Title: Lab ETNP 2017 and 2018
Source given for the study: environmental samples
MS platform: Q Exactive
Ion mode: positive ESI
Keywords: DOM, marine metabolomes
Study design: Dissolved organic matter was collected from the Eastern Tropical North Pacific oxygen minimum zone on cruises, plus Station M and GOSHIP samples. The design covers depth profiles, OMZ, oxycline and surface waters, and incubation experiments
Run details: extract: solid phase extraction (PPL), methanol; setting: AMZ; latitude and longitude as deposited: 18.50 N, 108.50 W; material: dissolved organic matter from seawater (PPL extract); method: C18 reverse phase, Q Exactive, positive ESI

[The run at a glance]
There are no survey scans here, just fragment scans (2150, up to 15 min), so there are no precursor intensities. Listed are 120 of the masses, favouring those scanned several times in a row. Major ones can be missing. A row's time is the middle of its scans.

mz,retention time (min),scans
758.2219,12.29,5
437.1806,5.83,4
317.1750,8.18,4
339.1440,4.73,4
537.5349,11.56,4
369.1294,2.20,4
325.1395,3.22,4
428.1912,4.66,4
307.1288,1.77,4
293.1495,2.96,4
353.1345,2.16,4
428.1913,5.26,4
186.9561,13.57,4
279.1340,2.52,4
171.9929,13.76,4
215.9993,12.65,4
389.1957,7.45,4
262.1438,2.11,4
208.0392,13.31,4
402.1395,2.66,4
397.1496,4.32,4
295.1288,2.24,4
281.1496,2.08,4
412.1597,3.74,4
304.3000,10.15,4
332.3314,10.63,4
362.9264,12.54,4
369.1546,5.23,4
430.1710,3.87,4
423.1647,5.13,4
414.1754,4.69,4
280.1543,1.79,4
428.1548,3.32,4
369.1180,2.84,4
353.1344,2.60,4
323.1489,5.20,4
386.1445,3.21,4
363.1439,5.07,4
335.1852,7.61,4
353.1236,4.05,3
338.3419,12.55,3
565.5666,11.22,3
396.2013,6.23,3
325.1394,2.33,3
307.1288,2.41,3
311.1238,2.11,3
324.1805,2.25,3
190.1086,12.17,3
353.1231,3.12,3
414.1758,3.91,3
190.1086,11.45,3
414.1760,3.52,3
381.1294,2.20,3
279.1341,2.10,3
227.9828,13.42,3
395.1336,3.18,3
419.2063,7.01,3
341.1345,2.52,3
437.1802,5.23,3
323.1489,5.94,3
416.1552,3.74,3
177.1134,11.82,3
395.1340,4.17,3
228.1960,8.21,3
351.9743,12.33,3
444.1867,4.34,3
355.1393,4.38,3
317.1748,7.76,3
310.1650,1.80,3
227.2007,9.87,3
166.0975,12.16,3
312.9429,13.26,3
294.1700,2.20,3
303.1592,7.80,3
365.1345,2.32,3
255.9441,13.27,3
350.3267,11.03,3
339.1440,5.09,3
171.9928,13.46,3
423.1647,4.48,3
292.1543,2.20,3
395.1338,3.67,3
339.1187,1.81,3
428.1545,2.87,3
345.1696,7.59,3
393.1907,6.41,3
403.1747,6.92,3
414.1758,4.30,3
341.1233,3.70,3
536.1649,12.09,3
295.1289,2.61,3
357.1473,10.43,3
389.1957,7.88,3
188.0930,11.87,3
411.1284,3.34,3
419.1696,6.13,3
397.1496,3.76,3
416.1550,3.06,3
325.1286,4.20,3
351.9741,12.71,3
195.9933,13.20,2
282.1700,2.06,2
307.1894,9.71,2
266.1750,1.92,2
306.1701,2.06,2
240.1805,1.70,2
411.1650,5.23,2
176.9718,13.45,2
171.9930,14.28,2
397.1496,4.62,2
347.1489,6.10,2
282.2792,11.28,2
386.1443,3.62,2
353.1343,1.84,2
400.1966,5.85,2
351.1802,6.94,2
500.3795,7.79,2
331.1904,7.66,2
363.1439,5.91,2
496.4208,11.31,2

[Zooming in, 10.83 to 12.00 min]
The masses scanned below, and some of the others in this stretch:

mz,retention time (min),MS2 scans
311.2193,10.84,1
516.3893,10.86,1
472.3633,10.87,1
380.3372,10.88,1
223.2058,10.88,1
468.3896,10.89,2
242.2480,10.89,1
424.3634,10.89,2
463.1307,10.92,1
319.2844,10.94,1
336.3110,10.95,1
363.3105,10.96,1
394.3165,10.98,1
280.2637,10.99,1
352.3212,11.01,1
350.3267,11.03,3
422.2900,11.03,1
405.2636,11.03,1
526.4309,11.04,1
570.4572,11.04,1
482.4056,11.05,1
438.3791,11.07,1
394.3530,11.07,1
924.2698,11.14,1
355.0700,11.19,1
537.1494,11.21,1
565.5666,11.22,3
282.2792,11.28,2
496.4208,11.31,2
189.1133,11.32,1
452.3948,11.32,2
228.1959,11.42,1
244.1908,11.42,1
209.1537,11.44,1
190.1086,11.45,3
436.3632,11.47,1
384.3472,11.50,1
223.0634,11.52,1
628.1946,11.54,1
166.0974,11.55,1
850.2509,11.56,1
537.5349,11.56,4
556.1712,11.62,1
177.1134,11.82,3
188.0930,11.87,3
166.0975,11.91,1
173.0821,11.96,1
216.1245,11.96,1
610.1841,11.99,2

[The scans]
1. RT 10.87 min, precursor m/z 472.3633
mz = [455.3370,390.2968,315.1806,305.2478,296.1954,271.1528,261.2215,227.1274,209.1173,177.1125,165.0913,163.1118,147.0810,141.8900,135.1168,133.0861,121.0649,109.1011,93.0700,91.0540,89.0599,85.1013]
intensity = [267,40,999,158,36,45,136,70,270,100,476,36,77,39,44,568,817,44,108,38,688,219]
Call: C26H50NO6+; most likely C26H46O6 as [M+NH4]+. No structure assigned. (p = 0.99). Likely class: Benzene and substituted derivatives.
Candidates for C26H46O6 [M+NH4]+, with the chance of each:
CCCCCCCC(C)(C)c1ccc(OCCOCCOCCOCCOCCO)cc1 (in silico): 7%
CCCCCCCCCCc1ccc(OCCOCCOCCOCCOCCO)cc1 (in silico): 6%
none of these: 87%
Annotated peaks:
85.1013 C6H13+
93.0700 C7H9+
109.1011 C8H13+
121.0649 C8H9O+
135.1168 C10H15+
147.0810 C10H11O+
165.0913 C10H13O2+
209.1173 C12H17O3+
227.1274 C12H19O4+
315.1806 C16H27O6+
455.3370 C26H47O6+ (loss of NH3)

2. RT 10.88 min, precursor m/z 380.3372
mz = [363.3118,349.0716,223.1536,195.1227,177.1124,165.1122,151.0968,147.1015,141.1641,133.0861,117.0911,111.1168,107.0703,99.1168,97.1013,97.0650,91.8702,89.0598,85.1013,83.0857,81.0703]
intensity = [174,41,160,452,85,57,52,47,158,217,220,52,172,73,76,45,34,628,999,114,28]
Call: C20H46NO5+; most likely C20H42O5 as [M+NH4]+. No structure assigned. (p = 0.97). Likely class: Organooxygen compounds.
Annotated peaks:
83.0857 C6H11+
85.1013 C6H13+
97.0650 C6H9O+
97.1013 C7H13+
99.1168 C7H15+
107.0703 C4H11O3+
111.1168 C8H15+
117.0911 C6H13O2+
141.1641 C10H21+
147.1015 C7H15O3+
151.0968 C6H15O4+
165.1122 C7H17O4+
195.1227 C8H19O5+
223.1536 C10H23O5+
363.3118 C20H43O5+ (loss of NH3)

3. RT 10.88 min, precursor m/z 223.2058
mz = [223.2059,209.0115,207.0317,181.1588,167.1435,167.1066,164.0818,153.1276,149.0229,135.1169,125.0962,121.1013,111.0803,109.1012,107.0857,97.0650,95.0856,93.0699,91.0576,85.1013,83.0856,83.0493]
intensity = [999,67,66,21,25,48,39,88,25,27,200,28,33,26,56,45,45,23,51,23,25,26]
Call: C15H27O+; most likely C15H26O as [M+H]+. No structure assigned. (p = 0.94).
Candidates for C15H26O [M+H]+, with the chance of each:
3-heptyl-5,5-dimethylcyclohex-2-en-1-one, CCCCCCCC1=CC(=O)CC(C)(C)C1: 43%
none of these: 57%
Annotated peaks:
83.0493 C5H7O+
83.0856 C6H11+
85.1013 C6H13+
93.0699 C7H9+
95.0856 C7H11+
97.0650 C6H9O+
107.0857 C8H11+
109.1012 C8H13+
111.0803 C7H11O+
121.1013 C9H13+
125.0962 C8H13O+ (loss of C7H14)
135.1169 C10H15+ (loss of C5H12O)
153.1276 C10H17O+ (loss of C5H10)
167.1435 C11H19O+ (loss of C4H8)
181.1588 C12H21O+ (loss of C3H6)
223.2059 C15H27O+ precursor

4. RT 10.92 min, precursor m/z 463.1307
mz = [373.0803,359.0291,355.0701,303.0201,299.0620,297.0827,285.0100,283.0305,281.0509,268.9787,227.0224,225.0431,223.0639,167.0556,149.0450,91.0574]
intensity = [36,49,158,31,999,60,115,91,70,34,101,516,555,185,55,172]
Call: Likely siloxane background ion. (p = 0.92)

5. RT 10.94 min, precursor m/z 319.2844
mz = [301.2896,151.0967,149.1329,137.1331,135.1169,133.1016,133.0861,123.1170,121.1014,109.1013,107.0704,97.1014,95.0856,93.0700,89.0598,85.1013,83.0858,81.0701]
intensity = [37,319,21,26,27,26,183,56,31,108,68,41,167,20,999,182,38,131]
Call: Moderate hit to Triethylene Glycol Monododecyl Ether, CCCCCCCCCCCCOCCOCCOCCO; C18H38O4 as [M+H]+. The formula is firmer than the structure. Branching and double-bond position are not determined by this spectrum.
Annotated peaks:
85.1013 C6H13+
97.1014 C7H13+
107.0704 C4H11O3+
151.0967 C6H15O4+

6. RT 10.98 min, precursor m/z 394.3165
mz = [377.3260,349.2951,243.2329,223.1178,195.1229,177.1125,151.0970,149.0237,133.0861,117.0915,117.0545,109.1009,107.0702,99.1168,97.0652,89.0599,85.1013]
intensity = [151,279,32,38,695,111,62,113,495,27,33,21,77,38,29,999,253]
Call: C20H44NO6+; most likely C20H40O6 as [M+NH4]+. No structure assigned. (p = 0.92). Likely class: Carboxylic acids and derivatives.
Candidates for C20H40O6 [M+NH4]+, with the chance of each:
CCCCCCCCCCCOCCOCCOCCOCCOC=O (in silico): 11%
CCCCCCCCC=COCCOCCOCCOCCOCCO (in silico): 3%
none of these: 86%
Annotated peaks:
85.1013 C6H13+
89.0599 C4H9O2+
107.0702 C4H11O3+
133.0861 C6H13O3+
151.0970 C6H15O4+
177.1125 C8H17O4+
195.1229 C8H19O5+
349.2951 C19H41O5+ (loss of CH3NO)

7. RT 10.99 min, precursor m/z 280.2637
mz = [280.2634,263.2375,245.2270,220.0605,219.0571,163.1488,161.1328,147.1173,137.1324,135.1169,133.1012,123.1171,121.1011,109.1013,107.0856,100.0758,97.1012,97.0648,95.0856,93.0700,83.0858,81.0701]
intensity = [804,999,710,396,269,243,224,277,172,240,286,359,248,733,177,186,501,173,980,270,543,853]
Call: Composition C18H34NO+; not identified further. (p = 0.99).
Annotated peaks:
81.0701 C6H9+
83.0858 C6H11+
93.0700 C7H9+
95.0856 C7H11+
97.0648 C6H9O+
97.1012 C7H13+
100.0758 C5H10NO+
107.0856 C8H11+
109.1013 C8H13+
121.1011 C9H13+
123.1171 C9H15+
133.1012 C10H13+
135.1169 C10H15+
137.1324 C10H17+
147.1173 C11H15+
163.1488 C12H19+
245.2270 C18H29+ (loss of H2O + NH3)
263.2375 C18H31O+ (loss of NH3)
280.2634 C18H34NO+ precursor

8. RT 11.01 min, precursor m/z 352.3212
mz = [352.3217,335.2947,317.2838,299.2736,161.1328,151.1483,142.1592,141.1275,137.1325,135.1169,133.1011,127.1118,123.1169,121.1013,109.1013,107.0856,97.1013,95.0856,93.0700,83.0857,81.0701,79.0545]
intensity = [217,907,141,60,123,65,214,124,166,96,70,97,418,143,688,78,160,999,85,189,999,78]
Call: Composition C22H42NO2+; not identified further. (p = 1.00).
Annotated peaks:
79.0545 C6H7+
81.0701 C6H9+
83.0857 C6H11+
93.0700 C7H9+
95.0856 C7H11+
97.1013 C7H13+
107.0856 C8H11+
109.1013 C8H13+
121.1013 C9H13+
123.1169 C9H15+
127.1118 C8H15O+
133.1011 C10H13+
135.1169 C10H15+
137.1325 C10H17+
141.1275 C9H17O+
151.1483 C11H19+
161.1328 C12H17+
299.2736 C22H35+ (loss of 2 H2O + NH3)
317.2838 C22H37O+ (loss of H2O + NH3)
335.2947 C22H39O2+ (loss of NH3)
352.3217 C22H42NO2+ precursor

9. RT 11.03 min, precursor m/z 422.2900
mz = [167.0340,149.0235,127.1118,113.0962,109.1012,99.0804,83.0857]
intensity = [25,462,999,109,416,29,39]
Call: Tentative composition C24H40NO5+. (p = 0.86).
Annotated peaks:
109.1012 C8H13+
113.0962 C7H13O+
127.1118 C8H15O+
149.0235 C8H5O3+

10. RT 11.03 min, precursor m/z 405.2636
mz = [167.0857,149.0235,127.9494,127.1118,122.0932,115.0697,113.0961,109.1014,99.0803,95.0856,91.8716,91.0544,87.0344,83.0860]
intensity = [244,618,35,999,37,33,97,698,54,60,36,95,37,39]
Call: C24H37O5+; most likely C24H36O5 as [M+H]+. No structure assigned. (p = 0.96). Likely class: Benzene and substituted derivatives.
Annotated peaks:
91.0544 C7H7+
95.0856 C7H11+
99.0803 C6H11O+
109.1014 C8H13+
113.0961 C7H13O+
127.1118 C8H15O+
149.0235 C8H5O3+
167.0857 C13H11+

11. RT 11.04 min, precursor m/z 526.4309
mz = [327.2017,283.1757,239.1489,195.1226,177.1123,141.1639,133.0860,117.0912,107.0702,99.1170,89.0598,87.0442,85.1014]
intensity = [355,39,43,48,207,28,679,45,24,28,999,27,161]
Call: C27H60NO8+; most likely C27H56O8 as [M+NH4]+. No structure assigned. (p = 0.99).
Candidates for C27H56O8 [M+NH4]+, with the chance of each:
CCCCCCCCCCCCCOCCOCCOCCOCCOCCOCCOCCO: 19%
CCCCCCCCCCCC(C)OCCOCCOCCOCCOCCOCCOCCO (in silico): 10%
none of these: 71%
Annotated peaks:
85.1014 C6H13+
117.0912 C6H13O2+
195.1226 C8H19O5+
239.1489 C10H23O6+
327.2017 C14H31O8+

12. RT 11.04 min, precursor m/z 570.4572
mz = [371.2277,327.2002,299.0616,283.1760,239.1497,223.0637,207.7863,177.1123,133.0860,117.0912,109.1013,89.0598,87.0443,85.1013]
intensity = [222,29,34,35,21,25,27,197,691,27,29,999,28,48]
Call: C29H64NO9+; most likely C29H60O9 as [M+NH4]+. No structure assigned. (p = 0.95). Likely class: Organooxygen compounds.
Candidates for C29H60O9 [M+NH4]+, with the chance of each:
CCCCCCCCCCCC(C)OCCOCCOCCOCCOCCOCCOCCOCCO: 26%
CCCCCCCCCCCCCOCCOCCOCCOCCOCCOCCOCCOCCO: 14%
CCCCCCCCCCC(CC)OCCOCCOCCOCCOCCOCCOCCOCCO (in silico): 4%
CCCCCCC(CCCCCC)OCCOCCOCCOCCOCCOCCOCCOCCO (in silico): 3%
none of these: 53%
Annotated peaks:
85.1013 C6H13+
89.0598 C4H9O2+
133.0860 C6H13O3+
177.1123 C8H17O4+
371.2277 C16H35O9+

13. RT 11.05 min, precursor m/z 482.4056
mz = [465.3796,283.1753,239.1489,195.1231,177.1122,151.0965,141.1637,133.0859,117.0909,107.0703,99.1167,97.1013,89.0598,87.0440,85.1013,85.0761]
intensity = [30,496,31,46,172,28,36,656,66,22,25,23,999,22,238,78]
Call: C25H56NO7+; most likely C25H52O7 as [M+NH4]+. No structure assigned. (p = 0.97). Likely class: Organooxygen compounds.
Annotated peaks:
85.1013 C6H13+
117.0909 C6H13O2+
195.1231 C8H19O5+
283.1753 C12H27O7+

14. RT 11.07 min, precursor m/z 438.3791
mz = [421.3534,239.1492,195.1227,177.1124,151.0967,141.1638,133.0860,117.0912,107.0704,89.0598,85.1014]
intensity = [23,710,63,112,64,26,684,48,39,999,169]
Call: C23H52NO6+; most likely C23H48O6 as [M+NH4]+. No structure assigned. (p = 0.98). Likely class: Organooxygen compounds.
Annotated peaks:
85.1014 C6H13+
117.0912 C6H13O2+
151.0967 C6H15O4+
195.1227 C8H19O5+
239.1492 C10H23O6+

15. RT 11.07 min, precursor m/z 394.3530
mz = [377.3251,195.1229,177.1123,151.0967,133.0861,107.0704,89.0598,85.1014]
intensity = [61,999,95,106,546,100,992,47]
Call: C21H48NO5+; most likely C21H44O5 as [M+NH4]+. No structure assigned. (p = 0.98). Likely class: Organooxygen compounds.
Candidates for C21H44O5 [M+NH4]+, with the chance of each:
2-[2-[2-(2-tridecoxyethoxy)ethoxy]ethoxy]ethanol, CCCCCCCCCCCCCOCCOCCOCCOCCO: 13%
2-[2-[2-(2-tridecan-7-yloxyethoxy)ethoxy]ethoxy]ethanol, CCCCCCC(CCCCCC)OCCOCCOCCOCCO: 6%
CCCCCCCCCCCC(C)OCCOCCOCCOCCO (in silico): 4%
none of these: 77%
Annotated peaks:
85.1014 C6H13+
107.0704 C4H11O3+
151.0967 C6H15O4+
195.1229 C8H19O5+
377.3251 C21H45O5+ (loss of NH3)

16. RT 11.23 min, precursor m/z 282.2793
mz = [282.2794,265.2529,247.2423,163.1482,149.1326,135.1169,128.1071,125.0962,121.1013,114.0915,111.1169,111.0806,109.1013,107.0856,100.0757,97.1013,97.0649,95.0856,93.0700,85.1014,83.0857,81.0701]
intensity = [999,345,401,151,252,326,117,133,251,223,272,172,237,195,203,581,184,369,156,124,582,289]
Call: Composition C18H36NO+; not identified further. (p = 1.00). Likely class: Fatty Acyls. Possibly formed in the source.
Annotated peaks:
81.0701 C6H9+
83.0857 C6H11+
85.1014 C6H13+
93.0700 C7H9+
95.0856 C7H11+
97.0649 C6H9O+
97.1013 C7H13+
100.0757 C5H10NO+
107.0856 C8H11+
109.1013 C8H13+
111.0806 C7H11O+
111.1169 C8H15+
114.0915 C6H12NO+
121.1013 C9H13+
125.0962 C8H13O+
128.1071 C7H14NO+
135.1169 C10H15+
149.1326 C11H17+
247.2423 C18H31+ (loss of H2O + NH3)
265.2529 C18H33O+ (loss of NH3)
282.2794 C18H36NO+ precursor

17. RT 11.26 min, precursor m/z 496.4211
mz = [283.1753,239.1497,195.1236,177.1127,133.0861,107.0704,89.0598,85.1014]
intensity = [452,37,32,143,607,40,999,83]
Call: C26H58NO7+; most likely C26H54O7 as [M+NH4]+. No structure assigned. (p = 0.92). Likely class: Organooxygen compounds.
Annotated peaks:
85.1014 C6H13+
283.1753 C12H27O7+

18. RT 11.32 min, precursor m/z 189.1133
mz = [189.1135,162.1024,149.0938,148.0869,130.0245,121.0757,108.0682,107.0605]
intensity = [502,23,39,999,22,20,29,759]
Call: Composition C10H13N4+; not identified further. (p = 0.99).
Annotated peaks:
107.0605 C6H7N2+ (loss of C4H6N2)
148.0869 C8H10N3+ (loss of C2H3N)
189.1135 C10H13N4+ precursor

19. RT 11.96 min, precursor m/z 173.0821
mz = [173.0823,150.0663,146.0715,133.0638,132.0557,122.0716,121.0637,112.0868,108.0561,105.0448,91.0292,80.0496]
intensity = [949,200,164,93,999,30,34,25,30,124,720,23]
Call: Composition C9H9N4+; not identified further. (p = 0.96).
Annotated peaks:
91.0292 C5H3N2+ (loss of C4H6N2)
105.0448 C6H5N2+ (loss of C3H4N2)
132.0557 C7H6N3+ (loss of C2H3N)
146.0715 C8H8N3+ (loss of HCN)
173.0823 C9H9N4+ precursor

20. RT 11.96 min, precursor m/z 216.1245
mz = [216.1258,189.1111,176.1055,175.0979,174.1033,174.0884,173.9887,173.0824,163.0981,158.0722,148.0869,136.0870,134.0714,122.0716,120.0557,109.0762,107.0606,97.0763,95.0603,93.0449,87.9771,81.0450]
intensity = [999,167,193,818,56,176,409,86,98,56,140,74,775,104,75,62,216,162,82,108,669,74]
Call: Composition C11H14N5+; not identified further. (p = 1.00).
Annotated peaks:
81.0450 C4H5N2+
93.0449 C5H5N2+
95.0603 C5H7N2+
97.0763 C5H9N2+
107.0606 C6H7N2+
109.0762 C6H9N2+
120.0557 C6H6N3+ (loss of C5H8N2)
122.0716 C6H8N3+ (loss of C5H6N2)
134.0714 C7H8N3+ (loss of C4H6N2)
136.0870 C7H10N3+ (loss of C4H4N2)
148.0869 C8H10N3+ (loss of C3H4N2)
158.0722 C9H8N3+ (loss of C2H6N2)
163.0981 C8H11N4+ (loss of C3H3N)
173.0824 C9H9N4+ (loss of C2H5N)
174.1033 C10H12N3+ (loss of CH2N2)
175.0979 C9H11N4+ (loss of C2H3N)
176.1055 C9H12N4+•
216.1258 C11H14N5+ precursor

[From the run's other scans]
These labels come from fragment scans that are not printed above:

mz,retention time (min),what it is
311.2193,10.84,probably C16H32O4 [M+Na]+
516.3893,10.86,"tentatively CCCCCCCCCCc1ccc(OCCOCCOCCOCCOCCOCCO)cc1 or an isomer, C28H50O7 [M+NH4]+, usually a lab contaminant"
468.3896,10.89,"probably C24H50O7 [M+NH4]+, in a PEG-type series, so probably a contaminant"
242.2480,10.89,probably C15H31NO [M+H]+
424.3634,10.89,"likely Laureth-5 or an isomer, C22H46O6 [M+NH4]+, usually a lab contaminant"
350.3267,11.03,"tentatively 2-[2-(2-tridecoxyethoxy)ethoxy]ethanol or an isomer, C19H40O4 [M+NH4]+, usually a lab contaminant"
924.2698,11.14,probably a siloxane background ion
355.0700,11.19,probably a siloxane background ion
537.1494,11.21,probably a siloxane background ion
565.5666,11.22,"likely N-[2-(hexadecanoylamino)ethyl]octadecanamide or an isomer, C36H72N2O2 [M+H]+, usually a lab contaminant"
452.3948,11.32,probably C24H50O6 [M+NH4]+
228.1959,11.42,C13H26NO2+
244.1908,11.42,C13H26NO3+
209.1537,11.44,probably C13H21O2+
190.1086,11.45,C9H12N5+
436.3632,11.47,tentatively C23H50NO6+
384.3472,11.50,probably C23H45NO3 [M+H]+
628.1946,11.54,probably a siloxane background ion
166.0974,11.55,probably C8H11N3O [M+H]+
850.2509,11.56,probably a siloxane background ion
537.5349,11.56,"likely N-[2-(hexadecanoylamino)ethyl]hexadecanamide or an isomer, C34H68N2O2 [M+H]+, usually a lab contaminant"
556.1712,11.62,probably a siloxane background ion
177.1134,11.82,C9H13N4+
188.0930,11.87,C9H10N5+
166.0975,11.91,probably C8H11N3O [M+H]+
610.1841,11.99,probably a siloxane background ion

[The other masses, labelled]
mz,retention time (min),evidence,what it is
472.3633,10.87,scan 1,probably C26H46O6 [M+NH4]+
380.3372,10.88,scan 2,"probably C20H42O5 [M+NH4]+, in a PEG-type series, so probably a contaminant"
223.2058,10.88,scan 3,probably C15H26O [M+H]+
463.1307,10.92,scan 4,probably a siloxane background ion
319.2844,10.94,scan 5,"tentatively Triethylene Glycol Monododecyl Ether or an isomer, C18H38O4 [M+H]+, usually a lab contaminant"
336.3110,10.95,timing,"probably [M+NH4]+ of the molecule that gives 319.2844 (tentatively Triethylene Glycol Monododecyl Ether or an isomer), usually a lab contaminant"
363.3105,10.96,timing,"probably [M+H]+ of the molecule that gives 380.3372 (C20H42O5), in a PEG-type series, so probably a contaminant"
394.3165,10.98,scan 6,probably C20H40O6 [M+NH4]+
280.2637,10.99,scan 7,C18H34NO+
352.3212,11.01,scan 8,C22H42NO2+
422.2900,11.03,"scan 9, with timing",probably [M+NH4]+ of the molecule that gives 405.2636 (C24H36O5)
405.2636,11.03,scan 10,probably C24H36O5 [M+H]+
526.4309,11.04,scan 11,"probably C27H56O8 [M+NH4]+, in a PEG-type series, so probably a contaminant"
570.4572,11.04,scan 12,"probably C29H60O9 [M+NH4]+, in a PEG-type series, so probably a contaminant"
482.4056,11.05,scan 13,"probably C25H52O7 [M+NH4]+, in a PEG-type series, so probably a contaminant"
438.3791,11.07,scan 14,"probably C23H48O6 [M+NH4]+, in a PEG-type series, so probably a contaminant"
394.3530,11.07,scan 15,"probably C21H44O5 [M+NH4]+, in a PEG-type series, so probably a contaminant"
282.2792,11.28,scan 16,C18H36NO+
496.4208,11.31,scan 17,probably C26H54O7 [M+NH4]+
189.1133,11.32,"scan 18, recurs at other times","C10H13N4+ (perhaps background, or a peak's tail)"
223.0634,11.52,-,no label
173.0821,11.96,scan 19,C9H9N4+
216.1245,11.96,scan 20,C11H14N5+

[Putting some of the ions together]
- At 10.88 min, 2 masses probably come from one molecule, C20H42O5, in a PEG-type series, so probably a contaminant: 380.3372 [M+NH4]+ and 363.3105 [M+H]+.
- At 10.94 min, 2 masses probably come from one molecule, tentatively Triethylene Glycol Monododecyl Ether or an isomer (C18H38O4), usually a lab contaminant: 319.2844 [M+H]+ and 336.3110 [M+NH4]+.
- At 11.03 min, 2 masses probably come from one molecule, C24H36O5: 405.2636 [M+H]+ and 422.2900 [M+NH4]+.